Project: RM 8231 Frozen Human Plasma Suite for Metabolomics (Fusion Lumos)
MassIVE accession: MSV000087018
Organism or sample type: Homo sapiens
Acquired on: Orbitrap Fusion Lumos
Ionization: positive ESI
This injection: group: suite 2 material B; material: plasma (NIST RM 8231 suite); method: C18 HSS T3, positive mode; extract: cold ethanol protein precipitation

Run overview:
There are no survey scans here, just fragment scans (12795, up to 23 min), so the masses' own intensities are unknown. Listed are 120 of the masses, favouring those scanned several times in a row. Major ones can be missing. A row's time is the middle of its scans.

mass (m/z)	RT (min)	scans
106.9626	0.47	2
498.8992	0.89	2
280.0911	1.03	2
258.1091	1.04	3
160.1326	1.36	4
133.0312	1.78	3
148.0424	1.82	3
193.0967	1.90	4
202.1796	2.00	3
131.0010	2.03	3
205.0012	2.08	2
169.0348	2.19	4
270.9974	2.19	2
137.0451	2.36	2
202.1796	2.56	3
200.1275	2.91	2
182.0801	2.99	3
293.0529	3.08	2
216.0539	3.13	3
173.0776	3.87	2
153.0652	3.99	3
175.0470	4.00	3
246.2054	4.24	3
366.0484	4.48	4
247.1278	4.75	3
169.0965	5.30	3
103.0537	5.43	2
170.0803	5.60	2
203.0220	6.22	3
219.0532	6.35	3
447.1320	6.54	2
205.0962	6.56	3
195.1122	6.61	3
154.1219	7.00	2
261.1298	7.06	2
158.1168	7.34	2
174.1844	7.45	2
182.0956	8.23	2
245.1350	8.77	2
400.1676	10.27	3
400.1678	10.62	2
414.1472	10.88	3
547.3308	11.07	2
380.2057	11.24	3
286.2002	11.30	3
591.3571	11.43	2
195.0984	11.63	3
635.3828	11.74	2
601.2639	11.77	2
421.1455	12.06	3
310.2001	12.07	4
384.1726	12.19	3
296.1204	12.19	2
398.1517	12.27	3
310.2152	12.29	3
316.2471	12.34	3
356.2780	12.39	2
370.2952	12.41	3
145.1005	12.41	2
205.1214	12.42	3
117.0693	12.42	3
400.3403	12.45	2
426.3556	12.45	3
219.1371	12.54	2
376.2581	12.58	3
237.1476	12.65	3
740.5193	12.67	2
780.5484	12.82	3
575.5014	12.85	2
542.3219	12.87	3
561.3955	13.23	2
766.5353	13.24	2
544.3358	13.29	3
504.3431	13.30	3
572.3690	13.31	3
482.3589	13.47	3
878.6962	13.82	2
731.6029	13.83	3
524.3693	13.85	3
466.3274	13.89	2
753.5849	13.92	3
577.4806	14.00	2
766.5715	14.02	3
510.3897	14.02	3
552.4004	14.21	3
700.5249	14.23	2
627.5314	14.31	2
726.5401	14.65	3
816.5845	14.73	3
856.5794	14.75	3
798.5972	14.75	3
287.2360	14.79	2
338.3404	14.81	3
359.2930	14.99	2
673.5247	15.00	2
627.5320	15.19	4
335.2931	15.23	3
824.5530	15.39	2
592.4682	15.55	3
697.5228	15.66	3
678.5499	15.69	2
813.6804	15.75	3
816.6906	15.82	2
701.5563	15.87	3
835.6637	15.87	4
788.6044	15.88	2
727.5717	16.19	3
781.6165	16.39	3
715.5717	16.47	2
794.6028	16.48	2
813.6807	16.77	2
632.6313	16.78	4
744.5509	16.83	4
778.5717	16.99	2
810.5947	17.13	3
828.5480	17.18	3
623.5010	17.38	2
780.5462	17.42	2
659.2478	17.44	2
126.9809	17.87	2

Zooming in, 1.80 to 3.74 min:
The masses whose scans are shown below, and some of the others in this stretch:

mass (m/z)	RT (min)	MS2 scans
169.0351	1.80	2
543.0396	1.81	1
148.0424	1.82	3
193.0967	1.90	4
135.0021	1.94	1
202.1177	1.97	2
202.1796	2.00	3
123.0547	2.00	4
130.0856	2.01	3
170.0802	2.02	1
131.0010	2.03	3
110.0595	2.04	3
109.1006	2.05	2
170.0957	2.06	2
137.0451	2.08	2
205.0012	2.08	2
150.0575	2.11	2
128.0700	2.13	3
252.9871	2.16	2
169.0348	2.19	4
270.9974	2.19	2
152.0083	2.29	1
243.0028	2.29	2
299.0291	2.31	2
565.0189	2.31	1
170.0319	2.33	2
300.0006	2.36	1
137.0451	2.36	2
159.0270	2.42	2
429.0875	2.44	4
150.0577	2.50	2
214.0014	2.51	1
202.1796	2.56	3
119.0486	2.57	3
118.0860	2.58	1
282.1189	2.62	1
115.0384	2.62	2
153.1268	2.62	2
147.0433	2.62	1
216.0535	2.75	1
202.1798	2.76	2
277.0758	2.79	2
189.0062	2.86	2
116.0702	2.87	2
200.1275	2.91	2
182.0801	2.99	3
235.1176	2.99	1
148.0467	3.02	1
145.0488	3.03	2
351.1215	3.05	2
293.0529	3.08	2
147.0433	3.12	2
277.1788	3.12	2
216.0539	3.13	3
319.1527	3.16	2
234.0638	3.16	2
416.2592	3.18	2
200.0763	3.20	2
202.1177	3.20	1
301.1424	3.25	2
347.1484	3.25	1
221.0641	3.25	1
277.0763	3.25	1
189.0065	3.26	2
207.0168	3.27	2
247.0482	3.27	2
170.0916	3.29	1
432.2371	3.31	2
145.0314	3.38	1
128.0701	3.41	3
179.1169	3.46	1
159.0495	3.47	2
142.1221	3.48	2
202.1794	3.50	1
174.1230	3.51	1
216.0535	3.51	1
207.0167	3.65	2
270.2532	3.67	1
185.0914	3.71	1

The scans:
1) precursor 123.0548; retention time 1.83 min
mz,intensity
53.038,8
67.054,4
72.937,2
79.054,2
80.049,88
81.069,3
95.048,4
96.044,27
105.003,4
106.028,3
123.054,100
[M+H]+ of Nicotinamide (C6H6N2O); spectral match. NC(=O)c1cccnc1.
Assigned peaks: 53.038 = C4H5+ (C2H2N2O lost); 80.049 = C5H6N+ (HNCO lost); 96.044 = C5H6NO+ (HCN lost); 106.028 = C6H4NO+ (NH3 lost); 123.054 = C6H7N2O+ (precursor)

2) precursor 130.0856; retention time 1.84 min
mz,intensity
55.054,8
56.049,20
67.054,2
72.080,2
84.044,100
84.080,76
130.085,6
Ion formula C6H12NO2+; adduct and structure open. May be an in-source fragment.
Assigned peaks: 55.054 = C4H7+ (C2H5NO2 lost); 56.049 = C3H6N+ (C3H6O2 lost); 84.044 = C4H6NO+ (C2H6O lost); 84.080 = C5H10N+ (CH2O2 lost); 130.085 = C6H12NO2+ (precursor)

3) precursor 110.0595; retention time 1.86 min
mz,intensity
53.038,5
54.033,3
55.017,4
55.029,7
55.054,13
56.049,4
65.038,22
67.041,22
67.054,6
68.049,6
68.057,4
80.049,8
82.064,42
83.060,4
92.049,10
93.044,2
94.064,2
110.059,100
Ion formula C6H8NO+; adduct and structure open.
Assigned peaks: 53.038 = C4H5+ (C2H3NO lost); 54.033 = C3H4N+ (C3H4O lost); 55.017 = C3H3O+ (C3H5N lost); 55.054 = C4H7+ (C2HNO lost); 56.049 = C3H6N+ (C3H2O lost); 65.038 = C5H5+ (CH3NO lost); 67.054 = C5H7+ (HNCO lost); 68.049 = C4H6N+ (C2H2O lost); 80.049 = C5H6N+ (CH2O lost); 82.064 = C5H8N+ (CO lost); 92.049 = C6H6N+ (H2O lost); 110.059 = C6H8NO+ (precursor)

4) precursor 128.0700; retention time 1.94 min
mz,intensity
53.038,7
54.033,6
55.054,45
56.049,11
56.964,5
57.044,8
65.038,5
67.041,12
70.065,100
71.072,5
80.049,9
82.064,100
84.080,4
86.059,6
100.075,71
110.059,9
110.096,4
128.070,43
Ion formula C6H10NO2+; adduct and structure open.
Assigned peaks: 53.038 = C4H5+ (C2H5NO2 lost); 54.033 = C3H4N+ (C3H6O2 lost); 55.054 = C4H7+ (C2H3NO2 lost); 56.049 = C3H6N+ (C3H4O2 lost); 65.038 = C5H5+ (CH5NO2 lost); 70.065 = C4H8N+ (C2H2O2 lost); 80.049 = C5H6N+ (CH4O2 lost); 82.064 = C5H8N+ (CH2O2 lost); 84.080 = C5H10N+ (CO2 lost); 86.059 = C4H8NO+ (C2H2O lost); 100.075 = C5H10NO+ (CO lost); 110.059 = C6H8NO+ (H2O lost); 128.070 = C6H10NO2+ (precursor)

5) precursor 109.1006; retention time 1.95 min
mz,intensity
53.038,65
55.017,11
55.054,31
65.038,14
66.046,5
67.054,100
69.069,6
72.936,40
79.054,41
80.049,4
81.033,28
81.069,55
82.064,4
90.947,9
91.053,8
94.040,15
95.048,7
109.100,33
Ion formula C8H13+; adduct and structure open.
Assigned peaks: 53.038 = C4H5+ (C4H8 lost); 55.054 = C4H7+ (C4H6 lost); 65.038 = C5H5+ (C3H8 lost); 67.054 = C5H7+ (C3H6 lost); 69.069 = C5H9+ (C3H4 lost); 79.054 = C6H7+ (C2H6 lost); 81.069 = C6H9+ (C2H4 lost); 109.100 = C8H13+ (precursor)

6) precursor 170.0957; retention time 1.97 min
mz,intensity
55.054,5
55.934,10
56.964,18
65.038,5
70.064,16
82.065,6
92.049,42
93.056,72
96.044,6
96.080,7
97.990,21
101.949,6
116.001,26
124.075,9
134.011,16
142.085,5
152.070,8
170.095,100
Ion formula C12H12N+; adduct and structure open.
Assigned peaks: 55.054 = C4H7+ (C8H5N lost); 65.038 = C5H5+ (C7H7N lost); 70.064 = C4H8N+ (C8H4 lost); 82.065 = C5H8N+ (C7H4 lost); 92.049 = C6H6N+ (C6H6 lost); 93.056 = C6H7N+•; 170.095 = C12H12N+ (precursor)

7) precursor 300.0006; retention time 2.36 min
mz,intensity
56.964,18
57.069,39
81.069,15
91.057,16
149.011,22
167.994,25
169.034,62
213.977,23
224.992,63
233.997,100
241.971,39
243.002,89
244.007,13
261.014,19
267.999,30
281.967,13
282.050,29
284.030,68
Small ions: 81.069 C6H9+, 57.069 C4H9+.

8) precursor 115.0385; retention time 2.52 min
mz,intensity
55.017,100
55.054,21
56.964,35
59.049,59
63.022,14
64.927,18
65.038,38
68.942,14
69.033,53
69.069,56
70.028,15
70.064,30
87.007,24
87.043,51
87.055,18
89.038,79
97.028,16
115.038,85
Precursor loses CO to 87.043, C2H4 to 87.007, CH2O2 to 69.033, C2H4O2 to 55.017. Small ions: 97.028 C5H5O2+, 87.043 C4H7O2+, 87.007 C3H3O3+, 70.028 C3H4NO+, 69.033 C4H5O+, 65.038 C5H5+, 63.022 C5H3+, 59.049 C3H7O+, 55.054 C4H7+, 55.017 C3H3O+.

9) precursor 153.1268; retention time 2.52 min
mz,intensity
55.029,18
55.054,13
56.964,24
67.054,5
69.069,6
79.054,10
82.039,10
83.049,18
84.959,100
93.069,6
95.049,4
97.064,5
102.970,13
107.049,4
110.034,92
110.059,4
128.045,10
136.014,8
Ion C10H17O+, likely [M+H]+ of C10H16O; structure open. Much of the strong signal is not assigned to this ion.

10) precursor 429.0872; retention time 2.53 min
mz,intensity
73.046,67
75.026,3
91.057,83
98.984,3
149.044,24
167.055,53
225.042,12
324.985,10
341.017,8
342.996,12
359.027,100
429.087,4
Reads as siloxane background ion.

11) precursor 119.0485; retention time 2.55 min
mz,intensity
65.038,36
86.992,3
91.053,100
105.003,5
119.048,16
Ion formula C8H7O+; adduct and structure open. May be an in-source fragment.
Assigned peaks: 65.038 = C5H5+ (C3H2O lost); 91.053 = C7H7+ (CO lost); 119.048 = C8H7O+ (precursor)

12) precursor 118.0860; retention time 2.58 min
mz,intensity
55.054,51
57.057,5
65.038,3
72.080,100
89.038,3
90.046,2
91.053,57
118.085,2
Ion formula C5H12NO2+; adduct and structure open.
Assigned peaks: 55.054 = C4H7+ (CH5NO2 lost); 72.080 = C4H10N+ (CH2O2 lost); 118.085 = C5H12NO2+ (precursor)

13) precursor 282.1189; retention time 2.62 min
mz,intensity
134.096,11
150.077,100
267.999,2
Ion formula C11H16N5O4+; adduct and structure open.
Assigned peaks: 134.096 = C9H12N+ (C2H4N4O4 lost); 150.077 = C6H8N5+ (C5H8O4 lost)

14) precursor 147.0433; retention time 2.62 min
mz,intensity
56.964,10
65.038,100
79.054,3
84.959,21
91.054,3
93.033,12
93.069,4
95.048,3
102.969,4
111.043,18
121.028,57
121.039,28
Ion formula C9H7O2+; adduct and structure open.
Assigned peaks: 65.038 = C5H5+ (C4H2O2 lost); 93.033 = C6H5O+ (C3H2O lost); 121.028 = C7H5O2+ (C2H2 lost)

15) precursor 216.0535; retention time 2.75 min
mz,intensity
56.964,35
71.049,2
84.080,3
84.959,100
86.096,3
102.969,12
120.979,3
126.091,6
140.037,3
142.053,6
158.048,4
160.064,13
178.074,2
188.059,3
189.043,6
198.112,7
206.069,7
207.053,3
Likely calcium adduct ion: CaC7H14NO4+.

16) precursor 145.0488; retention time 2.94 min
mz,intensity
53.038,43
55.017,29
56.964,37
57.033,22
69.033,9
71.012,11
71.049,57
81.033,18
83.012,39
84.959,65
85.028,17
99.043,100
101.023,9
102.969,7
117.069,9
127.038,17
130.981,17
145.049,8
Ion formula C6H9O4+; adduct and structure open.
Assigned peaks: 53.038 = C4H5+ (C2H4O4 lost); 55.017 = C3H3O+ (C3H6O3 lost); 57.033 = C3H5O+ (C3H4O3 lost); 69.033 = C4H5O+ (C2H4O3 lost); 71.012 = C3H3O2+ (C3H6O2 lost); 71.049 = C4H7O+ (C2H2O3 lost); 81.033 = C5H5O+ (CH2O2 + H2O lost); 83.012 = C4H3O2+ (C2H6O2 lost); 85.028 = C4H5O2+ (C2H4O2 lost); 99.043 = C5H7O2+ (CH2O2 lost); 101.023 = C4H5O3+ (C2H4O lost); 127.038 = C6H7O3+ (H2O lost); 145.049 = C6H9O4+ (precursor)

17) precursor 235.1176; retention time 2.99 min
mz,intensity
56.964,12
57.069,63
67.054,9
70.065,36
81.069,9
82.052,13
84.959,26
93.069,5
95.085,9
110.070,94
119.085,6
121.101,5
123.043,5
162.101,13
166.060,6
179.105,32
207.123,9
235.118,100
Likely Cyclo(his-pro), O=C1C(Cc2cnc[nH]2)N=C(O)C2CCCN12 (C11H14N4O2, [M+H]+).
Chance of each structure for C11H14N4O2 [M+H]+: Cyclo(his-pro), O=C1C(Cc2cnc[nH]2)N=C(O)C2CCCN12 0.71; something else 0.29
Assigned peaks: 57.069 = C4H9+ (C7H6N4O2 lost); 67.054 = C5H7+ (C6H8N4O2 lost); 70.065 = C4H8N+ pyrrolinium (proline/pyrrolidine immonium); 81.069 = C6H9+ (C5H6N4O2 lost); 93.069 = C7H9+ (C4H6N4O2 lost); 95.085 = C7H11+ (C4H4N4O2 lost); 110.070 = C5H8N3+ histidine immonium; 119.085 = C9H11+ (C2H4N4O2 lost); 121.101 = C9H13+ (C2H2N4O2 lost); 123.043 = C7H7O2+ (C4H8N4 lost); 162.101 = C9H12N3+ (C2H3NO2 lost); 166.060 = C7H8N3O2+ (C4H7N lost); 207.123 = C10H15N4O+ (CO lost); 235.118 = C11H15N4O2+ (precursor)

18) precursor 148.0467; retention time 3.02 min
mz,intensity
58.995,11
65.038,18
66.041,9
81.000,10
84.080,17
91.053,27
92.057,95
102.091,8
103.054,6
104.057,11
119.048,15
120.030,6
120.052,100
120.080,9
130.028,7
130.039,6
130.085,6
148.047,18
Precursor loses CO to 120.052, CO2 to 104.057.

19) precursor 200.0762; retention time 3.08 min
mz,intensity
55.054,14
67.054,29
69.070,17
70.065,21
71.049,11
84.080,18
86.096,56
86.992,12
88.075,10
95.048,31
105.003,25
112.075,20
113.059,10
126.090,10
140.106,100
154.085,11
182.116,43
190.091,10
Small ions: 126.090 C7H12NO+.

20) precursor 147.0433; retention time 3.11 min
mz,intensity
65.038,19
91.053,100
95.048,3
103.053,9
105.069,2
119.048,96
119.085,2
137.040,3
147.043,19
Ion formula C9H7O2+; adduct and structure open. May be an in-source fragment.
Assigned peaks: 65.038 = C5H5+ (C4H2O2 lost); 91.053 = C7H7+ (C2O2 lost); 103.053 = C8H7+ (CO2 lost); 119.048 = C8H7O+ (CO lost); 147.043 = C9H7O2+ (precursor)

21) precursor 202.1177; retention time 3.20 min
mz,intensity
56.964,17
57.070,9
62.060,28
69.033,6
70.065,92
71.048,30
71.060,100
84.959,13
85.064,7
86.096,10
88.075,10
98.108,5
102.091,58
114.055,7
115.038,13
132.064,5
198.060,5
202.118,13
Ion formula C8H16N3O3+; adduct and structure open. Likely class: Carboxylic acids and derivatives.
Chance of each structure for C8H15N3O3 [M+H]+: 2-Oxo-5-(3,3-dimethylguanidine-1-yl)pentanoic acid, CN(C)C(N)=NCCCC(=O)C(=O)O 0.32; 5-(3,3'-dimethylguanidino)-2-oxopentanoate, CN=C(NC)NCCCC(=O)C(=O)O 0.30; something else 0.38
Assigned peaks: 57.070 = C4H9+ (C4H7N3O3 lost); 62.060 = C2H8NO+ (C6H8N2O2 lost); 69.033 = C4H5O+ (C4H11N3O2 lost); 70.065 = C4H8N+ (C4H8N2O3 lost); 71.048 = C4H7O+ (C4H9N3O2 lost); 71.060 = C3H7N2+ (C5H9NO3 lost); 85.064 = C5H9O+ (C3H7N3O2 lost); 86.096 = C5H12N+ (C3H4N2O3 lost); 88.075 = C4H10NO+ (C4H6N2O2 lost); 102.091 = C5H12NO+ (C3H4N2O2 lost); 114.055 = C5H8NO2+ (C3H8N2O lost); 115.038 = C5H7O3+ (C3H9N3 lost); 132.064 = C5H10NO3+ (C3H6N2 lost); 202.118 = C8H16N3O3+ (precursor)

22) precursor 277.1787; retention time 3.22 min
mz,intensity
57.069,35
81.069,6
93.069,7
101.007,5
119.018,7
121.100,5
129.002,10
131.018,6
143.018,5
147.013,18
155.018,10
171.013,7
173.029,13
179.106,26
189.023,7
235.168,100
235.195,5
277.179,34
Ion formula C17H25O3+; adduct and structure open.
Assigned peaks: 57.069 = C4H9+; 81.069 = C6H9+ (C11H16O3 lost); 93.069 = C7H9+ (C10H16O3 lost); 121.100 = C9H13+ (C8H12O3 lost); 179.106 = C11H15O2+ (C6H10O lost); 235.168 = C15H23O2+ (C2H2O lost); 277.179 = C17H25O3+ (precursor)

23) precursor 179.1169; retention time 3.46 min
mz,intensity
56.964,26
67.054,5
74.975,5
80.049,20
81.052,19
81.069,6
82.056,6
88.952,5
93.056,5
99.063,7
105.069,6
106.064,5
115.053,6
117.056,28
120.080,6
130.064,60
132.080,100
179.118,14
Ion formula C10H15N2O+; adduct and structure open.
Assigned peaks: 67.054 = C5H7+ (C5H8N2O lost); 80.049 = C5H6N+ (C5H9NO lost); 81.069 = C6H9+ (C4H6N2O lost); 105.069 = C8H9+ (C2H6N2O lost); 106.064 = C7H8N+ (C3H7NO lost); 115.053 = C9H7+; 117.056 = C8H7N+•; 120.080 = C8H10N+ (C2H5NO lost); 130.064 = C9H8N+; 132.080 = C9H10N+ (CH5NO lost); 179.118 = C10H15N2O+ (precursor)

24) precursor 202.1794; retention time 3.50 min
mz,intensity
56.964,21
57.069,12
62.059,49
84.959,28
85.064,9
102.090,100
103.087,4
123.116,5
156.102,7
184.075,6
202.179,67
Likely 4-Hydroxy-1-(2-hydroxyethyl)-2,2,6,6-tetramethylpiperidine, CC1(C)CC(O)CC(C)(C)N1CCO (C11H23NO2, [M+H]+).
Chance of each structure for C11H23NO2 [M+H]+: 4-Hydroxy-1-(2-hydroxyethyl)-2,2,6,6-tetramethylpiperidine, CC1(C)CC(O)CC(C)(C)N1CCO 0.76; 1-(2-hydroxyethyl)-2,2,5,6-tetramethylpiperidin-4-ol, CC1C(O)CC(C)(C)N(CCO)C1C 0.04; 1-(2-hydroxyethyl)-2,2,5,5-tetramethylpiperidin-4-ol, CC1(C)CN(CCO)C(C)(C)CC1O 0.04; something else 0.16
Assigned peaks: 57.069 = C4H9+ (C7H15NO2 lost); 62.059 = C2H8NO+ (C9H16O lost); 85.064 = C5H9O+ (C6H15NO lost); 102.090 = C5H12NO+ (C6H12O lost); 123.116 = C9H15+; 202.179 = C11H24NO2+ (precursor)

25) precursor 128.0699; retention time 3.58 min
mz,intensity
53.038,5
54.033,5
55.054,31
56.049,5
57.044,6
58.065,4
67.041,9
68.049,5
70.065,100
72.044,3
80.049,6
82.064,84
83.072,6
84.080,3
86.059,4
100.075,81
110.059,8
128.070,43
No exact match. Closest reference: 4-Hydroxy-2,5-Dimethylfuran-3(2h)-One, CC1=C(O)C(=O)C(C)O1 ([M+H]+ 129.0546), shifted by -0.9840 (+HN -O). Ion C6H10NO2+, neutral C6H9NO2. The formula is firmer than the structure.
Assigned peaks: 54.033 = C3H4N+ (C3H6O2 lost); 55.054 = C4H7+ (C2H3NO2 lost); 56.049 = C3H6N+ (C3H4O2 lost); 58.065 = C3H8N+ (C3H2O2 lost); 70.065 = C4H8N+ (C2H2O2 lost); 82.064 = C5H8N+ (CH2O2 lost); 84.080 = C5H10N+ (CO2 lost); 86.059 = C4H8NO+ (C2H2O lost); 100.075 = C5H10NO+ (CO lost); 110.059 = C6H8NO+ (H2O lost); 128.070 = C6H10NO2+ (precursor)

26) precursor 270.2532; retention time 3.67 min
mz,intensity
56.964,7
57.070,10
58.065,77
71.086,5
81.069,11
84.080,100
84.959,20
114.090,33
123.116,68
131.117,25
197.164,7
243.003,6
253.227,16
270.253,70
Ion C15H32N3O+, likely [M+H]+ of C15H31N3O; structure open.
Chance of each structure for C15H31N3O [M+H]+: 6-amino-N-(2,2,6,6-tetramethylpiperidin-4-yl)hexanamide, CC1(C)CC(NC(=O)CCCCCN)CC(C)(C)N1 0.28; something else 0.72
Assigned peaks: 57.070 = C4H9+; 58.065 = C3H8N+; 71.086 = C5H11+ (C10H21N3O lost); 81.069 = C6H9+ (C9H23N3O lost); 84.080 = C5H10N+ (C10H22N2O lost); 114.090 = C6H12NO+ (C9H20N2 lost); 123.116 = C9H15+ (C6H17N3O lost); 131.117 = C6H15N2O+ (C9H17N lost); 197.164 = C11H21N2O+ (C4H11N lost); 270.253 = C15H32N3O+ (precursor)

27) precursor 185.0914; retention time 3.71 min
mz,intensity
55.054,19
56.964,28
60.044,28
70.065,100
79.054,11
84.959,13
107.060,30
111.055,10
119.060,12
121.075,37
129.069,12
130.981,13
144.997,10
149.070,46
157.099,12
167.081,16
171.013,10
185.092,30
Ion C8H13N2O3+, likely [M+H]+ of C8H12N2O3; structure open.
Chance of each structure for C8H12N2O3 [M+H]+: O=C1NC(CO)C(=O)N2CCCC12 0.41; O=C1C(CO)NC(=O)N2CCCC12 0.03; something else 0.56
Assigned peaks: 55.054 = C4H7+ (C4H6N2O3 lost); 60.044 = C2H6NO+ (C6H7NO2 lost); 70.065 = C4H8N+ (C4H5NO3 lost); 79.054 = C6H7+ (C2H6N2O3 lost); 107.060 = C6H7N2+ (C2H6O3 lost); 111.055 = C5H7N2O+ (C3H6O2 lost); 119.060 = C7H7N2+; 121.075 = C7H9N2+ (CH2O2 + H2O lost); 149.070 = C8H9N2O+ (2 H2O lost); 185.092 = C8H13N2O3+ (precursor)

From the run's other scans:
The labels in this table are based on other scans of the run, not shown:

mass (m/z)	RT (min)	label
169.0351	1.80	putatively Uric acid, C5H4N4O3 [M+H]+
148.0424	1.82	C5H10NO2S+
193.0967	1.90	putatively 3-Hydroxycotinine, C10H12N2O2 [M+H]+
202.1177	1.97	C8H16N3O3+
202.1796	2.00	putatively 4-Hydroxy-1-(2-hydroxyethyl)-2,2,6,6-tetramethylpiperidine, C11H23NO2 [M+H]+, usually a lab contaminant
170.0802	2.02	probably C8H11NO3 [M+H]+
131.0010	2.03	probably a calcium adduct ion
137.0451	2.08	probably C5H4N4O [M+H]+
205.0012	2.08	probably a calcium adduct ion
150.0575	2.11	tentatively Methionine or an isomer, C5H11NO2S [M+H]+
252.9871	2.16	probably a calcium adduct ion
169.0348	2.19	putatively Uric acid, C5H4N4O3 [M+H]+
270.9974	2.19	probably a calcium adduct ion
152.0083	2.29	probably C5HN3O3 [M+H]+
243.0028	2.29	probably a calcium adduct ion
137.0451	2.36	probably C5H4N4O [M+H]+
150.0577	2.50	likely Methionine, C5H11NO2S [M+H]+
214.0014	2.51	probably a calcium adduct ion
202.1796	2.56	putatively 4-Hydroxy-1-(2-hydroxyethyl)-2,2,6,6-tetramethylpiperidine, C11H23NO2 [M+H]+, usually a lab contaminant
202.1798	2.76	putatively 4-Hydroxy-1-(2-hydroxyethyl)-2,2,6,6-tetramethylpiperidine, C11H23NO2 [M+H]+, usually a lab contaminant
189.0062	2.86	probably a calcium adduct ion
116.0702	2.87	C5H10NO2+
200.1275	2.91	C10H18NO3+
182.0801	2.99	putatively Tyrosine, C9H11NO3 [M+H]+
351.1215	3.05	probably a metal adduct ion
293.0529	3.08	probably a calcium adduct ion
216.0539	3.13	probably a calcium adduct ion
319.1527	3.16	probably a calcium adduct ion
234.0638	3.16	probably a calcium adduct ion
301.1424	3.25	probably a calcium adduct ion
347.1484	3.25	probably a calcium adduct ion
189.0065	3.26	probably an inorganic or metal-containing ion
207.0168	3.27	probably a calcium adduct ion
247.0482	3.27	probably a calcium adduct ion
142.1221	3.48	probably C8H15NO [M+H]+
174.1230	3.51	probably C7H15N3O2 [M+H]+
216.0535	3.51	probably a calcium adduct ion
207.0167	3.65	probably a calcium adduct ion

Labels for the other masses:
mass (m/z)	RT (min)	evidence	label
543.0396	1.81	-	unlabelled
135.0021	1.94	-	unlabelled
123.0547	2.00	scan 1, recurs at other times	putatively Nicotinamide, C6H6N2O [M+H]+ (perhaps background, or a peak's tail)
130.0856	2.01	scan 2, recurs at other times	C6H12NO2+ (perhaps background, or a peak's tail)
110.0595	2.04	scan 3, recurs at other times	C6H8NO+ (perhaps background, or a peak's tail)
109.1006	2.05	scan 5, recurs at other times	C8H13+ (perhaps background, or a peak's tail)
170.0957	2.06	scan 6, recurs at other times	C12H12N+ (perhaps background, or a peak's tail)
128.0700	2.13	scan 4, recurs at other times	C6H10NO2+ (perhaps background, or a peak's tail)
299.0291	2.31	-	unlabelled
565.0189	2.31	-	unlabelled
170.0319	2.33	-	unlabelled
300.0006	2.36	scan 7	unlabelled
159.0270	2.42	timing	probably [M+Na]+ of the molecule that gives 137.0451 (C5H4N4O)
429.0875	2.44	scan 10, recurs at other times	probably a siloxane background ion (perhaps background, or a peak's tail)
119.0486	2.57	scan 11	C8H7O+
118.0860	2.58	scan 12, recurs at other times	C5H12NO2+ (perhaps background, or a peak's tail)
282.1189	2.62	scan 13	C11H16N5O4+
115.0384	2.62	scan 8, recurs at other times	unlabelled (perhaps background, or a peak's tail)
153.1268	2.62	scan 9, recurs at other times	probably C10H16O [M+H]+ (the spectrum may be mixed) (perhaps background, or a peak's tail)
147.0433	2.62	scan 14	C9H7O2+
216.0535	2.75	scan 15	probably a calcium adduct ion
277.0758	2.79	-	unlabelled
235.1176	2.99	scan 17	likely Cyclo(his-pro), C11H14N4O2 [M+H]+
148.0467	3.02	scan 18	unlabelled
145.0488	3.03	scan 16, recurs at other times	C6H9O4+ (perhaps background, or a peak's tail)
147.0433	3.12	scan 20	C9H7O2+
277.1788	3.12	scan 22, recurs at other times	C17H25O3+ (perhaps background, or a peak's tail)
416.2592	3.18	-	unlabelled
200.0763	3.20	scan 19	unlabelled
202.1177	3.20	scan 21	C8H16N3O3+
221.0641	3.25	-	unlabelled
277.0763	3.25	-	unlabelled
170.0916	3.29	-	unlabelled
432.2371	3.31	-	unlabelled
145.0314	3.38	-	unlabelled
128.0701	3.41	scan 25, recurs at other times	probably C6H9NO2 [M+H]+ (perhaps background, or a peak's tail)
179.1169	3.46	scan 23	C10H15N2O+
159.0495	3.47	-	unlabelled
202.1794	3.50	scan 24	likely 4-Hydroxy-1-(2-hydroxyethyl)-2,2,6,6-tetramethylpiperidine, C11H23NO2 [M+H]+, usually a lab contaminant
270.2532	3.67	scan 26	probably C15H31N3O [M+H]+
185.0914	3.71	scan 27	probably C8H12N2O3 [M+H]+

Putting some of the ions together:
- At 2.36 min, 2 masses probably come from one molecule, C5H4N4O: 137.0451 [M+H]+ and 159.0270 [M+Na]+.